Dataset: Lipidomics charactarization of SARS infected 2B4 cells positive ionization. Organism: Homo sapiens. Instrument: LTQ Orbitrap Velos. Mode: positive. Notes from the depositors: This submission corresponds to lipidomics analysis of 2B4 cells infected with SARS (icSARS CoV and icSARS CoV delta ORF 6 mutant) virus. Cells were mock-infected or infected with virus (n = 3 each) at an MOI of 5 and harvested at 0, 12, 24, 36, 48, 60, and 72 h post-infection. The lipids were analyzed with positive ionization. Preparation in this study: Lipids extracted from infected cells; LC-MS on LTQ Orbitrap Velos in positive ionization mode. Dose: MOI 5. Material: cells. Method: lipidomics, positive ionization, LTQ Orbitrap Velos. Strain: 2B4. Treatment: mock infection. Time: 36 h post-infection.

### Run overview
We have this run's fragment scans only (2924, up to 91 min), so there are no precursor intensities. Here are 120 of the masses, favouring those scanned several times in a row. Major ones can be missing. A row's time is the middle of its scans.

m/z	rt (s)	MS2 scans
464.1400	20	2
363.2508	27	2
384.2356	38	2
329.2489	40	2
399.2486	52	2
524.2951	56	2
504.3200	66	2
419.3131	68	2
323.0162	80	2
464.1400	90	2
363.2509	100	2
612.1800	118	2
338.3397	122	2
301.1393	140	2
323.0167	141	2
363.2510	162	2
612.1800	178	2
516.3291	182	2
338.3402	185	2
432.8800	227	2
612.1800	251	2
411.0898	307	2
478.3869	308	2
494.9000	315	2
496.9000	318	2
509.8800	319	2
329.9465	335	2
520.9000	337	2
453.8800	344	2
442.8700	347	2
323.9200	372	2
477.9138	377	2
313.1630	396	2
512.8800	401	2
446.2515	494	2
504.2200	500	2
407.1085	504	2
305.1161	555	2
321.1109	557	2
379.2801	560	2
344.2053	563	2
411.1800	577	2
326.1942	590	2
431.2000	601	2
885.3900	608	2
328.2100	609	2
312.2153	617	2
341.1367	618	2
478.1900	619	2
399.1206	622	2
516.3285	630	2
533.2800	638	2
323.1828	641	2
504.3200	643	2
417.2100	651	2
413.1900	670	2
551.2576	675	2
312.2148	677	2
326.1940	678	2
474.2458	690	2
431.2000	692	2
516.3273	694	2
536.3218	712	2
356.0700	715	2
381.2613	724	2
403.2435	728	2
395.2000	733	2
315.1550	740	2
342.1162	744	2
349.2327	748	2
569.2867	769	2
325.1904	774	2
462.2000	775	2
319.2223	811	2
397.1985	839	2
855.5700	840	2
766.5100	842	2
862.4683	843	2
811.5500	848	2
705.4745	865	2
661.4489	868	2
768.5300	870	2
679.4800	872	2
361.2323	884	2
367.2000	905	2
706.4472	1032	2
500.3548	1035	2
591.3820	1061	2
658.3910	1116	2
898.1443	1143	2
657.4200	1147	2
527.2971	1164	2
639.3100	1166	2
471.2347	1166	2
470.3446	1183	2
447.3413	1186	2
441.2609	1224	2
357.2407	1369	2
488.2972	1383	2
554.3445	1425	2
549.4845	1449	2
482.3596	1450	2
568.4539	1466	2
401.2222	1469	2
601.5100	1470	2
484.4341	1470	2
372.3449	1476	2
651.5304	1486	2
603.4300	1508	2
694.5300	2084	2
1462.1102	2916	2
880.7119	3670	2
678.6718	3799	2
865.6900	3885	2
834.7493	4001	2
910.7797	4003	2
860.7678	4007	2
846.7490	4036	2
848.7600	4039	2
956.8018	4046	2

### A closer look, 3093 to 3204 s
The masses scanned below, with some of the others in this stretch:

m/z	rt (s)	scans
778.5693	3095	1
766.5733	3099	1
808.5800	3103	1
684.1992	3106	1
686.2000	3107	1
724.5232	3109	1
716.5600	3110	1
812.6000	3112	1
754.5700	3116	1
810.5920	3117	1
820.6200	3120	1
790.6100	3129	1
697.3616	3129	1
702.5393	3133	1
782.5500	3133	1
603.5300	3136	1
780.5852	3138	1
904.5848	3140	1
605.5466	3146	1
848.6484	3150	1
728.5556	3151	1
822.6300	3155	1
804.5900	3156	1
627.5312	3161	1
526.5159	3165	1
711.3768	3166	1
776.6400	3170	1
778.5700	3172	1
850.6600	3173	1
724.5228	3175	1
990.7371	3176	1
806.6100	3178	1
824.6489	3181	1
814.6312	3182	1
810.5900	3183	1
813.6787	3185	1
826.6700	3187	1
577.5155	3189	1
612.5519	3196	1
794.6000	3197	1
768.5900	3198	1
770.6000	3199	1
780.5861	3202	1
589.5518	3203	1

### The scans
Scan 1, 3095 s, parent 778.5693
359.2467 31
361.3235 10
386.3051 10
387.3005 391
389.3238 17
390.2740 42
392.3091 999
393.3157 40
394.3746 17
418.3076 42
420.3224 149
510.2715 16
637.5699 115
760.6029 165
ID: Ion formula C45H81NO7P+; adduct and structure open. This scan alone may not settle the call.

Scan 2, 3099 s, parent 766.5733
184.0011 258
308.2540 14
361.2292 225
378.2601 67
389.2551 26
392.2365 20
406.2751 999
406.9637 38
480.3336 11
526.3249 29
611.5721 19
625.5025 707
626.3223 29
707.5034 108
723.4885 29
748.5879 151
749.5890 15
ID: Ion formula probably C44H81NO7P+. This scan alone may not settle the call. Confidence 0.62.
Peaks:
378.2601: C22H36NO4+

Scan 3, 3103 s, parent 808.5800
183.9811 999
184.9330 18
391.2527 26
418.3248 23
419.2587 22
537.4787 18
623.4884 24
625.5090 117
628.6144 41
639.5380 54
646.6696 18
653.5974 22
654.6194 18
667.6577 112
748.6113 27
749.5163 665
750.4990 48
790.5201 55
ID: Ion formula probably C46H83NO8P+. This scan alone may not settle the call.

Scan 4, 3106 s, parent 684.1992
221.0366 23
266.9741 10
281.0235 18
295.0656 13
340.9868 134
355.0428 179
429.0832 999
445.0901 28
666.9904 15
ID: Likely siloxane background ion. This scan alone may not settle the call. Confidence 0.93.

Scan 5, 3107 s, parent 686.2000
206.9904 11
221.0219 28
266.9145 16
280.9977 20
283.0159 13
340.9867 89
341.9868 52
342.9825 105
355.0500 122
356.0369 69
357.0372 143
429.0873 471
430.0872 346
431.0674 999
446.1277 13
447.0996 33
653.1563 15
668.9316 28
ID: Likely siloxane background ion. This scan alone may not settle the call. Confidence 0.93.

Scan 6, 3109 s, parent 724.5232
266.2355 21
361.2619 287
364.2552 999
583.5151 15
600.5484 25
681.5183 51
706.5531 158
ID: Ion formula probably C41H75NO7P+.

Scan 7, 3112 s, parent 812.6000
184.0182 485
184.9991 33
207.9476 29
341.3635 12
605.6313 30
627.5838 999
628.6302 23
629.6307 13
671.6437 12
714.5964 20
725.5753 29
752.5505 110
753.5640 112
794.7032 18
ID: Ion formula probably C46H85NO8P+. The selected precursor is its M+2 isotope peak. Confidence 0.51.

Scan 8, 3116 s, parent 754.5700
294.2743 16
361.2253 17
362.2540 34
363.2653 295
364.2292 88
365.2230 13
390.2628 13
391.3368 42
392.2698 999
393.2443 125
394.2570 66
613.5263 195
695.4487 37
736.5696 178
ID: Ion formula C43H81NO7P+; adduct and structure open. Confidence 0.97. Likely class: Glycerophospholipids. This scan alone may not settle the call.
Peaks:
613.5263: C37H74O4P+ loss of C6H7NO3

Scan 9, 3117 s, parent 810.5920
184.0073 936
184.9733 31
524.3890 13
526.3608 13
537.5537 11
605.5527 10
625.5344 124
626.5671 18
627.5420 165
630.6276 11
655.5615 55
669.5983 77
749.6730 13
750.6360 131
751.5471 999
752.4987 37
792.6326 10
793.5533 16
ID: Ion formula probably C46H85NO8P+. This scan alone may not settle the call.

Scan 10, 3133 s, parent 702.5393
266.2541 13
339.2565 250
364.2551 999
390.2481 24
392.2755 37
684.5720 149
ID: Ion formula C39H77NO7P+; adduct and structure open. This scan alone may not settle the call.

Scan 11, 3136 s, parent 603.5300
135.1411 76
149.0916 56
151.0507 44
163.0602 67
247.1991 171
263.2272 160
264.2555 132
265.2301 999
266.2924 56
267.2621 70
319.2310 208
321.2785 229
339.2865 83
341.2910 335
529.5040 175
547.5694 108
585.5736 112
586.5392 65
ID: Ion formula probably C39H71O4+. This scan alone may not settle the call. Some main peaks are unassigned, so the spectrum may be mixed.

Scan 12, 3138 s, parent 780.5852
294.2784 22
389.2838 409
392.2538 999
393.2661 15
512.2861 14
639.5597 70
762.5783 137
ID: Likely formula C45H82NO7P ([M+H]+, ion C45H83NO7P+). Confidence 0.75. Likely class: Glycerophospholipids. This scan alone may not settle the call.
Peaks:
389.2838: C28H37O+
762.5783: C45H81NO6P+ loss of H2O

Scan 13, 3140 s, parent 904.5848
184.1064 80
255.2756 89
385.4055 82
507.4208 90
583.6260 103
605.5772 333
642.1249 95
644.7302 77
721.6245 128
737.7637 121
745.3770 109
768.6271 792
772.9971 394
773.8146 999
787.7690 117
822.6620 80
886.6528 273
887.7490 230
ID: Ion formula probably C47H87NO13P+. Some main peaks are unassigned, so the spectrum may be mixed.

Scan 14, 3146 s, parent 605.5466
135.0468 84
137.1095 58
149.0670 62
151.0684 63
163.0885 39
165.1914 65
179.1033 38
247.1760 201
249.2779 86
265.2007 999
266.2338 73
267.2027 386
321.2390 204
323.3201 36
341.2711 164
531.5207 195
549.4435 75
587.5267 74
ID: Ion formula probably C39H73O4+. This scan alone may not settle the call.

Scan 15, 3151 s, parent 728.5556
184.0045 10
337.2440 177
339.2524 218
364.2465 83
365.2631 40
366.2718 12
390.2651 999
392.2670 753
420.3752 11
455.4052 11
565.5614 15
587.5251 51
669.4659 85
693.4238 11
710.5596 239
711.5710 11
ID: Ion formula C41H79NO7P+; adduct and structure open. Confidence 0.94. Likely class: Glycerophospholipids. This scan alone may not settle the call.
Peaks:
339.2524: C20H35O4+
364.2465: C21H34NO4+

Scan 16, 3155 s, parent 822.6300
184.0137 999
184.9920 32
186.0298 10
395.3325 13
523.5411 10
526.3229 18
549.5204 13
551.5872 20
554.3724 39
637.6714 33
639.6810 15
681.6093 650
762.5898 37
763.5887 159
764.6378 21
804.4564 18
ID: Ion formula probably C48H89NO7P+. Confidence 0.60.
Peaks:
184.0137: C7H7NO3P+
763.5887: C45H82NO6P+•

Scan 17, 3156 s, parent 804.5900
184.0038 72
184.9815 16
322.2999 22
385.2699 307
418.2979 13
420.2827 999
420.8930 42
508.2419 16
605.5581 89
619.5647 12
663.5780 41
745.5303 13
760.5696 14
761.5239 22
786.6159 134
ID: Ion formula probably C47H83NO7P+. This scan alone may not settle the call. Confidence 0.84.
Peaks:
420.2827: C21H43NO5P+
663.5780: C42H80O3P+ loss of C5H3NO4

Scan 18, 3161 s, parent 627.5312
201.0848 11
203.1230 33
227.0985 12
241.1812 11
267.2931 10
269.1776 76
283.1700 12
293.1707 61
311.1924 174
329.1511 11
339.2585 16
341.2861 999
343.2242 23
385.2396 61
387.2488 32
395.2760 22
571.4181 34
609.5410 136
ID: Ion formula probably C41H71O4+. This scan alone may not settle the call.

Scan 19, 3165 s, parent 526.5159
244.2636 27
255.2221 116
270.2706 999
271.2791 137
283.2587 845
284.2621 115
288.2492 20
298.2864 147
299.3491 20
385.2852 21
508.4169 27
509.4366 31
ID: Ion formula C33H68NO3+; adduct and structure open. This scan alone may not settle the call.

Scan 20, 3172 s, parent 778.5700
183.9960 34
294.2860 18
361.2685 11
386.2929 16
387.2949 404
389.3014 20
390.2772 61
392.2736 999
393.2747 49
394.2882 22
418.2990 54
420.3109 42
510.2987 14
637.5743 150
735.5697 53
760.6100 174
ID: Ion formula probably C45H81NO7P+.

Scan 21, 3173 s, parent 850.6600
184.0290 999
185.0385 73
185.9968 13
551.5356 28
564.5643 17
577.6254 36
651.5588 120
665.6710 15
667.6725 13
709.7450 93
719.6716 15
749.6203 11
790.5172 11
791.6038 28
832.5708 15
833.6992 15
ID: Tentatively the lipid PC 42:3 (C50H94NO8P, [M+H-H2O]+). This scan alone may not settle the call. Confidence 0.64.
Peaks:
651.5588: C43H73NO3+•

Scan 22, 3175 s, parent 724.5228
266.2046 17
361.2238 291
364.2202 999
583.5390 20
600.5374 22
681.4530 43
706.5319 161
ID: Ion formula probably C41H75NO7P+. This scan alone may not settle the call.

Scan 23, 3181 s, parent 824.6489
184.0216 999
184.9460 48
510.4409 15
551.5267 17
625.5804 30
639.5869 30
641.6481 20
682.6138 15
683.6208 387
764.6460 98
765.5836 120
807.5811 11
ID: Ion formula probably C48H91NO7P+. This scan alone may not settle the call. Some main peaks are unassigned, so the spectrum may be mixed.

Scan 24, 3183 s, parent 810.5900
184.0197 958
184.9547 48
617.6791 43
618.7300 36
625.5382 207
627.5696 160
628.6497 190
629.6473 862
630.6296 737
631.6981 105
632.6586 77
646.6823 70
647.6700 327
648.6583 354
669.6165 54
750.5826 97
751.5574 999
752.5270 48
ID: Tentatively the lipid PC 38:4 (C46H84NO8P, [M+H]+). This scan alone may not settle the call. Confidence 0.64.
Peaks:
627.5696: C42H75O3+ loss of C4H10NO5P
669.6165: C45H81O3+ loss of CH4NO5P
751.5574: C44H80O7P+ loss of C2H5NO

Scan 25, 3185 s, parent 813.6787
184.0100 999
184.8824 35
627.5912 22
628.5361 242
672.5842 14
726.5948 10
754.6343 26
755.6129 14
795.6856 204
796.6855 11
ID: Ion formula probably C47H94N2O6P+. This scan alone may not settle the call.

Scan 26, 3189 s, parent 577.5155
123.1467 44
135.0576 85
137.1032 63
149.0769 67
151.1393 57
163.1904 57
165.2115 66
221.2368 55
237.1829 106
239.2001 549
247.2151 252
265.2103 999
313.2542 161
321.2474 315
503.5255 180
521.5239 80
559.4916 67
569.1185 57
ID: Ion formula probably C37H69O4+.

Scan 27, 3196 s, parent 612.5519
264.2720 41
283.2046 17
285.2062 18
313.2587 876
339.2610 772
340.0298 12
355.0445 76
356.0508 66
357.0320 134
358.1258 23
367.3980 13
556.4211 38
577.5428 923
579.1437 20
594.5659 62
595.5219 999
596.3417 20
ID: Ion formula C37H74NO5+; adduct and structure open. This scan alone may not settle the call.

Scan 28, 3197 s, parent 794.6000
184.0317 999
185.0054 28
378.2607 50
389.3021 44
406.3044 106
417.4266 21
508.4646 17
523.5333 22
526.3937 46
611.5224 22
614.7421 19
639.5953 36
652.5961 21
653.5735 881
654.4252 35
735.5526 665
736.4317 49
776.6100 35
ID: Ion formula probably C46H85NO7P+. Confidence 0.81.
Peaks:
378.2607: C22H36NO4+
389.3021: C25H41O3+
406.3044: C21H45NO4P+
735.5526: C43H78NO6P+•

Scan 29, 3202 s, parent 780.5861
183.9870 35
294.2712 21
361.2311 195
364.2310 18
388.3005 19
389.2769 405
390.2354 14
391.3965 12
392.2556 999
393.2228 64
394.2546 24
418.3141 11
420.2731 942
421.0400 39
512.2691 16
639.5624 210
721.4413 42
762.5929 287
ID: Likely formula C45H82NO7P ([M+H]+, ion C45H83NO7P+). Confidence 0.82. Likely class: Glycerophospholipids. This scan alone may not settle the call.
Peaks:
389.2769: C21H42O4P+

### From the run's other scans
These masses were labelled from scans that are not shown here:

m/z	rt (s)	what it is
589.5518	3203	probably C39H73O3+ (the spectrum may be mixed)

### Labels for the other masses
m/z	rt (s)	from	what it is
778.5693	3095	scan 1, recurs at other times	probably C45H81NO7P+ (perhaps background, or a peak's tail)
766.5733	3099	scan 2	tentatively C44H81NO7P+
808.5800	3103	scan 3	tentatively C46H83NO8P+
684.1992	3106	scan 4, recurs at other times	probably a siloxane background ion (perhaps background, or a peak's tail)
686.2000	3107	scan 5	probably a siloxane background ion
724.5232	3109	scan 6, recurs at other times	tentatively C41H75NO7P+ (perhaps background, or a peak's tail)
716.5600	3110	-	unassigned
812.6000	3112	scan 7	perhaps an isotope peak of C46H85NO8P+
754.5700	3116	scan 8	probably C43H81NO7P+
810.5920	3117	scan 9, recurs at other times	tentatively C46H85NO8P+ (perhaps background, or a peak's tail)
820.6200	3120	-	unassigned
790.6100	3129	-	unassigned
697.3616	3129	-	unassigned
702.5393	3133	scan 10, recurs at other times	probably C39H77NO7P+ (perhaps background, or a peak's tail)
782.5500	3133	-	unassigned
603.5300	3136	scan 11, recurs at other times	tentatively C39H71O4+ (the spectrum may be mixed) (perhaps background, or a peak's tail)
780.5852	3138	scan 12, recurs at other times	probably C45H82NO7P [M+H]+ (perhaps background, or a peak's tail)
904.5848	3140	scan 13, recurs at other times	tentatively C47H87NO13P+ (the spectrum may be mixed) (perhaps background, or a peak's tail)
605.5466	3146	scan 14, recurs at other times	tentatively C39H73O4+ (perhaps background, or a peak's tail)
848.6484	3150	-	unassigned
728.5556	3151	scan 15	probably C41H79NO7P+
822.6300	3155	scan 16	tentatively C48H89NO7P+
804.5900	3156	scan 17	tentatively C47H83NO7P+
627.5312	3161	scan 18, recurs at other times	tentatively C41H71O4+ (perhaps background, or a peak's tail)
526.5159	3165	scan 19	probably C33H68NO3+
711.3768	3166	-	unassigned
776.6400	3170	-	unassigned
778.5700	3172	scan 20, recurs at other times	tentatively C45H81NO7P+ (perhaps background, or a peak's tail)
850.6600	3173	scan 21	tentatively PC 42:3, C50H94NO8P [M+H-H2O]+
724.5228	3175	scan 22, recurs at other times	tentatively C41H75NO7P+ (perhaps background, or a peak's tail)
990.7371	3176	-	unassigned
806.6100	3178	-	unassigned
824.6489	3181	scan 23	tentatively C48H91NO7P+ (the spectrum may be mixed)
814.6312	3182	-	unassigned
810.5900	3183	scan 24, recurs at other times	tentatively PC 38:4, C46H84NO8P [M+H]+ (perhaps background, or a peak's tail)
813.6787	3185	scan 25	tentatively C47H94N2O6P+
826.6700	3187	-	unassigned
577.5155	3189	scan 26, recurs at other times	tentatively C37H69O4+ (perhaps background, or a peak's tail)
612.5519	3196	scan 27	probably C37H74NO5+
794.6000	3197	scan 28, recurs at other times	tentatively C46H85NO7P+ (perhaps background, or a peak's tail)
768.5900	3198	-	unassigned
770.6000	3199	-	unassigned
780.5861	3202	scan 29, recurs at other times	probably C45H82NO7P [M+H]+ (perhaps background, or a peak's tail)